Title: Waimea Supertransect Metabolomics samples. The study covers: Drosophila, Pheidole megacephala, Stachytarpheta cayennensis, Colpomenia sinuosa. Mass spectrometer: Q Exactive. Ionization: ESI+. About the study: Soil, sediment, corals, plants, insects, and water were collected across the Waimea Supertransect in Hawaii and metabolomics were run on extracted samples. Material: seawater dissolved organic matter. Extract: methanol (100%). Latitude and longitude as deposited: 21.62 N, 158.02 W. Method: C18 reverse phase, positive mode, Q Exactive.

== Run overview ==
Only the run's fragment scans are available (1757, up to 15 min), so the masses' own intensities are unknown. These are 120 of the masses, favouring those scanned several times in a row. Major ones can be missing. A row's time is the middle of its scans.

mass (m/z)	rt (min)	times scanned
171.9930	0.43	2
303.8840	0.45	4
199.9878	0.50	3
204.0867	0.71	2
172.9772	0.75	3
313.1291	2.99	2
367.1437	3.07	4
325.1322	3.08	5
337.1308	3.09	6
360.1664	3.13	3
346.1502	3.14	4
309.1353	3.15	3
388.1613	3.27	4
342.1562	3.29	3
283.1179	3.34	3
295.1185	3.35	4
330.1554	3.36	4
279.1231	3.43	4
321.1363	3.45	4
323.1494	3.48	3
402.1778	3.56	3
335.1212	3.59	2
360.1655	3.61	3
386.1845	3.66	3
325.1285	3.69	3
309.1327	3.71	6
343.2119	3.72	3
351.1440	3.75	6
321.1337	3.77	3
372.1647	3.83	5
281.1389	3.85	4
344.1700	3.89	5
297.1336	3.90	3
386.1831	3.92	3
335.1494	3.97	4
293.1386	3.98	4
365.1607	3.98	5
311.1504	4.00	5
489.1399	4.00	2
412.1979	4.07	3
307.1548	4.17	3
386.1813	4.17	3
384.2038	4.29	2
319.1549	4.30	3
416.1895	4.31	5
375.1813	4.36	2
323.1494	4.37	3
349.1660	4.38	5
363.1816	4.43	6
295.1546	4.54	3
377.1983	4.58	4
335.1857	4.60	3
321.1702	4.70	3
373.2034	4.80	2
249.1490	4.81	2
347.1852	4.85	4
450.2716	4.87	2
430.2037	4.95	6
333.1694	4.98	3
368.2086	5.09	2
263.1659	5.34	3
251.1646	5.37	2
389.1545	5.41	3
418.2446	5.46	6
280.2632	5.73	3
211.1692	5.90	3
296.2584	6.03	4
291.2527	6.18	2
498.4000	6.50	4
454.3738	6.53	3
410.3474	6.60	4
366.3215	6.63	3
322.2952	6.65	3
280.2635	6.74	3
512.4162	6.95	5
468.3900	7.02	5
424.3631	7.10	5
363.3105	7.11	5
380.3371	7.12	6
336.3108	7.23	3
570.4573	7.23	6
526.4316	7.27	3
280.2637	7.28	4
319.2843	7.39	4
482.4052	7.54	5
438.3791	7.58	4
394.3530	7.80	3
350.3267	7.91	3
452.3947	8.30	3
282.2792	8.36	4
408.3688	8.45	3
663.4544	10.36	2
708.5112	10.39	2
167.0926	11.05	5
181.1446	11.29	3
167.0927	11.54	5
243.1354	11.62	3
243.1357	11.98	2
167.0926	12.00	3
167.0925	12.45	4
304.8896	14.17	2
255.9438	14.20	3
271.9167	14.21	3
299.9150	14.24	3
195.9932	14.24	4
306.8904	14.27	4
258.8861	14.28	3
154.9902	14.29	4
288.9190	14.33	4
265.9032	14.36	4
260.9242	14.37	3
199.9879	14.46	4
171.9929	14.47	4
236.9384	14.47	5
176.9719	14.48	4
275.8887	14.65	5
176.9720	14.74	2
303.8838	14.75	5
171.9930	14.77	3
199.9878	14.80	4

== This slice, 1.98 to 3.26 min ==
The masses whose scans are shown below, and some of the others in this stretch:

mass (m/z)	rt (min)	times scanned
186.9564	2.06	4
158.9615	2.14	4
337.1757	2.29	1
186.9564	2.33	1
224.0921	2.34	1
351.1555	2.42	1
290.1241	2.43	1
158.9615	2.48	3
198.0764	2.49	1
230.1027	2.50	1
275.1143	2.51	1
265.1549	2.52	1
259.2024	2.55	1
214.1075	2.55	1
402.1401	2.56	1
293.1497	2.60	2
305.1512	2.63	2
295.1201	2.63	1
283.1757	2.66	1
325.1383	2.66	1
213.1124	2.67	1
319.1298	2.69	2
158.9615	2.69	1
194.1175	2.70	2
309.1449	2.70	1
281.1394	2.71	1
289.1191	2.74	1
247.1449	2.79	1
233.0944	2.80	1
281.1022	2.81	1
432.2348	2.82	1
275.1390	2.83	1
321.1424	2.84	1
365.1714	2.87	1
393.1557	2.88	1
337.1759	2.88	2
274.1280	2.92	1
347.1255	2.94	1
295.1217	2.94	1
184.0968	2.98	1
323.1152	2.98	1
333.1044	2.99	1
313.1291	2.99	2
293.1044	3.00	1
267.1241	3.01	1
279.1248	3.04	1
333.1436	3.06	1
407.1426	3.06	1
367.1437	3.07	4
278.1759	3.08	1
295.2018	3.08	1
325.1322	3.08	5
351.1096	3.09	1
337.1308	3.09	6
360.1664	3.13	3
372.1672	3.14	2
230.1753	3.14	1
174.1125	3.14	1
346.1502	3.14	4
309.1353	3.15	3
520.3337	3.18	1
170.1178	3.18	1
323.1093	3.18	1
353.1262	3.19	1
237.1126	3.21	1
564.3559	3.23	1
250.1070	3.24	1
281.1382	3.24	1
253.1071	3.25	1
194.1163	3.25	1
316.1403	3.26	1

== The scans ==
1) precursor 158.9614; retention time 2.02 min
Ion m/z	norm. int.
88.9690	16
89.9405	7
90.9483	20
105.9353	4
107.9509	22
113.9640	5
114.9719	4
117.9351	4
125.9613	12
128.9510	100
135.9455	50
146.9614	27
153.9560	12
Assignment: Likely salt cluster ion.

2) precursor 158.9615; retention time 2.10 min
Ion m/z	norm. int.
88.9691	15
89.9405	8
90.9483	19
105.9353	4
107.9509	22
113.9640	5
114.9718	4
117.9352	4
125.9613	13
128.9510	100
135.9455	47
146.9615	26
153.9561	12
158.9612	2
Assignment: Likely salt cluster ion.

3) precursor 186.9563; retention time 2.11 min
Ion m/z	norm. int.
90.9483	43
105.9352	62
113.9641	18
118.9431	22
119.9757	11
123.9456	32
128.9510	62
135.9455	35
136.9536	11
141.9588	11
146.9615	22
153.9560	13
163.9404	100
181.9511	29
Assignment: Likely inorganic or metal-containing ion.

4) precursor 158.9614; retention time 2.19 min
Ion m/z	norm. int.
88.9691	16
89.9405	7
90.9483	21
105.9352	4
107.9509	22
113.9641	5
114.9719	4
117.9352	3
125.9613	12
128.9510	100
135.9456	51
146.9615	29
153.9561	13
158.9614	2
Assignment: Likely salt cluster ion.

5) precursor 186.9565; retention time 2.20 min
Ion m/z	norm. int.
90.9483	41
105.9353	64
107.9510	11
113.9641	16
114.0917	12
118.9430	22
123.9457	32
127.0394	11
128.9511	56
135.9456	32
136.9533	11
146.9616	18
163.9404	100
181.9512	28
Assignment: Likely inorganic or metal-containing ion.

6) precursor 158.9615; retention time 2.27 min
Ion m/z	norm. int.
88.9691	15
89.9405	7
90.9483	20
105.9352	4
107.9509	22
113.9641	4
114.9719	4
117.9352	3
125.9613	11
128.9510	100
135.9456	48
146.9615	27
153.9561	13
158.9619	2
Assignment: Likely salt cluster ion.

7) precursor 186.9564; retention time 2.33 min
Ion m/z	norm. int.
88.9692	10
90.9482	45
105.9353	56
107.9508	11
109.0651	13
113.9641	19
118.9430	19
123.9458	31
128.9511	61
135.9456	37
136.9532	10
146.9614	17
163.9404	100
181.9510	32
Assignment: Likely inorganic or metal-containing ion.

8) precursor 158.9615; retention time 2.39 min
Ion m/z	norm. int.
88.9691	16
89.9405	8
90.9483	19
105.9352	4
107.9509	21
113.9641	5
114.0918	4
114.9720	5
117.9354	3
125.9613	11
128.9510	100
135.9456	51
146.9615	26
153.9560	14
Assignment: Likely salt cluster ion.

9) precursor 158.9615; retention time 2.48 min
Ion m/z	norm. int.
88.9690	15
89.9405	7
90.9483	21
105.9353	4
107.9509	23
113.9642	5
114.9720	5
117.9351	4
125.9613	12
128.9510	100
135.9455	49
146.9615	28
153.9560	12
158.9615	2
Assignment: Likely salt cluster ion.

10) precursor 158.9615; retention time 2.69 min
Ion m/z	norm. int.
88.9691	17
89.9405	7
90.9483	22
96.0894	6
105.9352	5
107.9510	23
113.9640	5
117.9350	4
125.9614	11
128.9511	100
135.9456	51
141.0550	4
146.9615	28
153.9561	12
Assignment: Likely salt cluster ion.

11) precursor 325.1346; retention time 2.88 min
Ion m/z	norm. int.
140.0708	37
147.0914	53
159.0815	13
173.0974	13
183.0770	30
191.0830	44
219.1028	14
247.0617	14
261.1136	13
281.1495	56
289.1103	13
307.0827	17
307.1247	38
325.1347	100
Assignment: Neutral losses: H2O to 307.1247. Low-mass fragments fit 147.0914 C9H11N2+.

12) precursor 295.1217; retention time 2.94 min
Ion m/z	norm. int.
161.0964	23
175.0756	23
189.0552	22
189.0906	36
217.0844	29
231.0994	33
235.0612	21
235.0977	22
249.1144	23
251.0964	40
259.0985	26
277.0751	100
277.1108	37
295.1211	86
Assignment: No confident match or formula.

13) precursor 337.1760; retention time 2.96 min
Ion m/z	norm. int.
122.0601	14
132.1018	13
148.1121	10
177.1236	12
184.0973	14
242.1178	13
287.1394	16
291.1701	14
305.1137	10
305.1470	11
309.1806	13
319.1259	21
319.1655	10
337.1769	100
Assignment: Tentative composition C17H25N2O5+.
Peaks:
122.0601: C7H8NO+
132.1018: C6H14NO2+
148.1121: C10H14N+
177.1236: C7H17N2O3+
184.0973: C9H14NO3+
242.1178: C15H16NO2+
287.1394: C16H19N2O3+
291.1701: C16H23N2O3+
309.1806: C16H25N2O4+
319.1655: C17H23N2O4+
337.1769: C17H25N2O5+ precursor

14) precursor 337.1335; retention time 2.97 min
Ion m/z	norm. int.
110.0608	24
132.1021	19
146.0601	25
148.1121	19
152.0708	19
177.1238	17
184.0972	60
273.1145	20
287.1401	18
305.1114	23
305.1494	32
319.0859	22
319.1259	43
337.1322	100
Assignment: Low-mass fragments fit 148.1121 C10H14N+, 110.0608 C6H8NO+.

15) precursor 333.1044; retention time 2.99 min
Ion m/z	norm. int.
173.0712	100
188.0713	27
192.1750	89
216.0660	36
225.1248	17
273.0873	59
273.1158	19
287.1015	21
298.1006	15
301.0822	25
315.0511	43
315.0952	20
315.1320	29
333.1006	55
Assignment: Neutral losses: H2O to 315.0952.

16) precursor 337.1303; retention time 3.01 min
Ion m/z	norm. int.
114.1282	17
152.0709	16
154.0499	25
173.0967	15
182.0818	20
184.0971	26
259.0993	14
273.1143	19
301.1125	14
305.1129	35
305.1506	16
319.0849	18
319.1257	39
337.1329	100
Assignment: Neutral losses: CH2O2 + H2O to 273.1143. Low-mass fragments fit 114.1282 C7H16N+.

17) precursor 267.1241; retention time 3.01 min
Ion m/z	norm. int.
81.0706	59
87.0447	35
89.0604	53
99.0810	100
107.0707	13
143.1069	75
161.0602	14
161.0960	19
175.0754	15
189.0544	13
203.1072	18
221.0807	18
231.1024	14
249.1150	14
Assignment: Tentative composition C14H19O5+. A better scan would help confirm this.
Peaks:
81.0706: C6H9+
87.0447: C4H7O2+
89.0604: C4H9O2+
99.0810: C6H11O+
107.0707: C4H11O3+
143.1069: C8H15O2+
161.0602: C10H9O2+
161.0960: C11H13O+
175.0754: C11H11O2+
189.0544: C11H9O3+
203.1072: C13H15O2+
221.0807: C12H13O4+
231.1024: C14H15O3+

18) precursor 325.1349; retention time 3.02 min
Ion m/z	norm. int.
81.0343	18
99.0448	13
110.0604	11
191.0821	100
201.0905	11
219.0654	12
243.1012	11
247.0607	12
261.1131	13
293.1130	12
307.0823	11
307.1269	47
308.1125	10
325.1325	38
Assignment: Likely calcium adduct ion: CaC10H27N3O4S+.

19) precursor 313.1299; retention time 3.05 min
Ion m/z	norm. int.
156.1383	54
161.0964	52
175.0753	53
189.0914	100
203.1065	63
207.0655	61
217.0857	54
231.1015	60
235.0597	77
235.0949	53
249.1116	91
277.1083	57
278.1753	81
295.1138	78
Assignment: Likely calcium adduct ion: CaC12H26O5Na+.

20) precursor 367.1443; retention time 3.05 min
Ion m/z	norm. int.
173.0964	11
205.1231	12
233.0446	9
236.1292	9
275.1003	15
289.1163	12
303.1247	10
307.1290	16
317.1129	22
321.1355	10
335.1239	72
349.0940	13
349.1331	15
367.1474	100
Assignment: Tentative composition C21H20FN2O3+. A better scan would help confirm this.

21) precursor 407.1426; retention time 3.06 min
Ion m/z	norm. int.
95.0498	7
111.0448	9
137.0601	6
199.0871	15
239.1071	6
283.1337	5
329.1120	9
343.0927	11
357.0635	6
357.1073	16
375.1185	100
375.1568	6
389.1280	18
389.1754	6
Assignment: Neutral losses: CH4O to 375.1185. Candidate ion formulas, none certain: C20H24FN2O4S+, score 0.87. Top candidate: [M+H]+ of C20H23FN2O4S. If C20H24FN2O4S+: assigned ions: 375.1185 C19H20FN2O3S+, 357.1073 C19H18FN2O2S+, 343.0927 C18H16FN2O2S+, 329.1120 C18H18FN2OS+, 199.0871 C12H11N2O+, 137.0601 C8H9O2+.

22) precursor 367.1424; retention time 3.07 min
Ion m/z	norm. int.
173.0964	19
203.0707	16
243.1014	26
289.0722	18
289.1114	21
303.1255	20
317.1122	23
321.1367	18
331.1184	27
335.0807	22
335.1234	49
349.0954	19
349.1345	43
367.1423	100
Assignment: Neutral losses: H2O to 349.1345.

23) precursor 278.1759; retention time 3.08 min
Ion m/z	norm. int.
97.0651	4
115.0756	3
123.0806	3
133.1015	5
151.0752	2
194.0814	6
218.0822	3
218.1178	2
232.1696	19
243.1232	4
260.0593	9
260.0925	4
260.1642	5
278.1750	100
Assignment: Likely formula C16H23NO3 ([M+H]+, ion C16H24NO3+). A better scan would help confirm this.
Peaks:
97.0651: C6H9O+
115.0756: C6H11O2+
123.0806: C8H11O+
133.1015: C10H13+
151.0752: C9H11O2+
194.0814: C10H12NO3+
218.1178: C13H16NO2+
232.1696: C15H22NO+
260.1642: C16H22NO2+
278.1750: C16H24NO3+ precursor

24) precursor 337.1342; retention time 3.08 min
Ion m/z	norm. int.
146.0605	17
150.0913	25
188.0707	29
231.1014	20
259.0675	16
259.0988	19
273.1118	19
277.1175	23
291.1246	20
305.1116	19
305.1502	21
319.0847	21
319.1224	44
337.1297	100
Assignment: Likely calcium adduct ion: CaC17H24NO2Na+.

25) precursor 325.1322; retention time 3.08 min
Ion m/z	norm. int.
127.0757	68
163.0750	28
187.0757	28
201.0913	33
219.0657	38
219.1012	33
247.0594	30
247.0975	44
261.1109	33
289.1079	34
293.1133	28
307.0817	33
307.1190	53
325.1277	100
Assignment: Likely calcium adduct ion: CaC13H26O5Na+.

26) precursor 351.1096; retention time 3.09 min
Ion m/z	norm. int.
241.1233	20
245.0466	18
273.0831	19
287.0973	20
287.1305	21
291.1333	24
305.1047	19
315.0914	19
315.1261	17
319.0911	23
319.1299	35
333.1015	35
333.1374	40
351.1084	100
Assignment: The ion is C17H19O8+. A better scan would help confirm this.

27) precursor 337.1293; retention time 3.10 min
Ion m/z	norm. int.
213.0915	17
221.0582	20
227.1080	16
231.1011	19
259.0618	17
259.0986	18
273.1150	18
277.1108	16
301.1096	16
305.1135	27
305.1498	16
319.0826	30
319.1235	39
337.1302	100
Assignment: Tentative composition C17H21O7+.
Peaks:
213.0915: C14H13O2+
227.1080: C15H15O2+
259.0618: C14H11O5+
259.0986: C15H15O4+
301.1096: C17H17O5+
337.1302: C17H21O7+ precursor

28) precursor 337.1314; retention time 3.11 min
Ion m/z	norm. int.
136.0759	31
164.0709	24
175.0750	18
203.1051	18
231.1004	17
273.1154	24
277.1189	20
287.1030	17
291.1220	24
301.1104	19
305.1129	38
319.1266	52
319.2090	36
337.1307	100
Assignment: Neutral losses: 2 H2O to 301.1104, CH2O2 + H2O to 273.1154.

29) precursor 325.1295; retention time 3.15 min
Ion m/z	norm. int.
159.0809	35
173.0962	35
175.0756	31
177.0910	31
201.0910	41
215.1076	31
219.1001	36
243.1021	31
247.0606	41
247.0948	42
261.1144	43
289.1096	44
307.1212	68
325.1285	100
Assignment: Likely formula C16H20O7 ([M+H]+, ion C16H21O7+).
Peaks:
159.0809: C11H11O+
173.0962: C12H13O+
175.0756: C11H11O2+
177.0910: C11H13O2+
201.0910: C13H13O2+
215.1076: C14H15O2+
243.1021: C15H15O3+
247.0606: C13H11O5+
261.1144: C15H17O4+
289.1096: C16H17O5+
325.1285: C16H21O7+ precursor

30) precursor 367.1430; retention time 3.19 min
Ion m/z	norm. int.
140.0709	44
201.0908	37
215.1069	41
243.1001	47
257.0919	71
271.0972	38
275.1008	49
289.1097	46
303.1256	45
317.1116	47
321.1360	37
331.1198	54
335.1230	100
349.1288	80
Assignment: Not annotated.

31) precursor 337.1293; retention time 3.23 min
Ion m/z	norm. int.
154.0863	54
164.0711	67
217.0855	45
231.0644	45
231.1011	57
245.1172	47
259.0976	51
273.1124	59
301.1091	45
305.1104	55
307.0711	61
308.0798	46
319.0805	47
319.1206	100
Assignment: Neutral losses: H2O to 319.1206, 2 H2O to 301.1091.

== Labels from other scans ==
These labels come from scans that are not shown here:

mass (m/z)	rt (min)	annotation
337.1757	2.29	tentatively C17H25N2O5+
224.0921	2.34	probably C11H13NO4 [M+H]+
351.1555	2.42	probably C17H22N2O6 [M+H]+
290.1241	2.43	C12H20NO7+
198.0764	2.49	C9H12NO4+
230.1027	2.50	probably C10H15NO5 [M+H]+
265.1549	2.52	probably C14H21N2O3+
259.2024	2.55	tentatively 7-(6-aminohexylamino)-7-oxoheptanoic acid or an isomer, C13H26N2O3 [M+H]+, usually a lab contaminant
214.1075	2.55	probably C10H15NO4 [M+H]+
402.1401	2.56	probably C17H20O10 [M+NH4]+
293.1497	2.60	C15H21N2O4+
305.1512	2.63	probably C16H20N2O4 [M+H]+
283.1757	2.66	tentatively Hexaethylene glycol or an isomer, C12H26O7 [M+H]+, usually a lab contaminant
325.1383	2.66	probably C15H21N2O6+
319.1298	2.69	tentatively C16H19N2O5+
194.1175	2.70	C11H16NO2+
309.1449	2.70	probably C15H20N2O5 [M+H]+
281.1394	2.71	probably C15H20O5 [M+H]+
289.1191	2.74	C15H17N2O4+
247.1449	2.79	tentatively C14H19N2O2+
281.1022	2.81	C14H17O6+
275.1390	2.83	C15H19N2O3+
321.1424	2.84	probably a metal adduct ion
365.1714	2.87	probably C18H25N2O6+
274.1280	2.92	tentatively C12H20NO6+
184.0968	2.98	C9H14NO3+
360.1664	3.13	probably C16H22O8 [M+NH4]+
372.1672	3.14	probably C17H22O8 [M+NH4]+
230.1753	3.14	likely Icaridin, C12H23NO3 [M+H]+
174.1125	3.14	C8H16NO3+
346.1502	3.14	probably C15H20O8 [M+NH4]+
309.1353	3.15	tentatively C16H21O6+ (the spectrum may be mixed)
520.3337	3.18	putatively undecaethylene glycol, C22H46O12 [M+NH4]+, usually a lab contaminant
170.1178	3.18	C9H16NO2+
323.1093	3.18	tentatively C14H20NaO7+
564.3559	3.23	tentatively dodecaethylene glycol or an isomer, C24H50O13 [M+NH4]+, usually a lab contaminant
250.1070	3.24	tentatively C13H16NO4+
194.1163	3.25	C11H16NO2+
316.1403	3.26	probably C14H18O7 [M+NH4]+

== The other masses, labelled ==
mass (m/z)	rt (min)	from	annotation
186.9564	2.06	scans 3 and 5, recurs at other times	probably an inorganic or metal-containing ion (perhaps background, or a peak's tail)
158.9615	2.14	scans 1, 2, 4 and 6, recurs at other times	probably a salt cluster ion (perhaps background, or a peak's tail)
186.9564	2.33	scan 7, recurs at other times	probably an inorganic or metal-containing ion (perhaps background, or a peak's tail)
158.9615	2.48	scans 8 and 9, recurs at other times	probably a salt cluster ion (perhaps background, or a peak's tail)
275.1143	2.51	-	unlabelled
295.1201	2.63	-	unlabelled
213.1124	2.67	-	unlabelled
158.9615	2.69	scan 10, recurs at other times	probably a salt cluster ion (perhaps background, or a peak's tail)
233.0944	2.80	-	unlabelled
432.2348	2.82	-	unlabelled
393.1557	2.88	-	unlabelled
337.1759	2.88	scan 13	tentatively C17H25N2O5+
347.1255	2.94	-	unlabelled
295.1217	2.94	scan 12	unlabelled
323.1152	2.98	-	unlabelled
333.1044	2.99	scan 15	unlabelled
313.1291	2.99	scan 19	probably a calcium adduct ion
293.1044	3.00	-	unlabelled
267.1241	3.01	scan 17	tentatively C14H19O5+
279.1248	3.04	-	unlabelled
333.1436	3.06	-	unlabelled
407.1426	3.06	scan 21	unlabelled
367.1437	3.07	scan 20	tentatively C21H20FN2O3+
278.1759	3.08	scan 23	probably C16H23NO3 [M+H]+
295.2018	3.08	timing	probably [M+NH4]+ of the molecule that gives 278.1759 (C16H23NO3)
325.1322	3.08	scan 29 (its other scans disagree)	probably C16H20O7 [M+H]+
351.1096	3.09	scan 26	probably C17H19O8+
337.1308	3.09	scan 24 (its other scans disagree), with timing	probably [M+H-H2O]+ of the molecule that gives 372.1672 (C17H22O8)
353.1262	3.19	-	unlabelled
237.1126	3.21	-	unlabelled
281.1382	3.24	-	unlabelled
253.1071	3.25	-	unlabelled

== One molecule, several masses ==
- At 3.08 min, 2 masses probably come from one molecule, C16H23NO3: 278.1759 [M+H]+ and 295.2018 [M+NH4]+.
- At 3.14 min, 2 masses probably come from one molecule, C17H22O8: 372.1672 [M+NH4]+ and 337.1308 [M+H-H2O]+.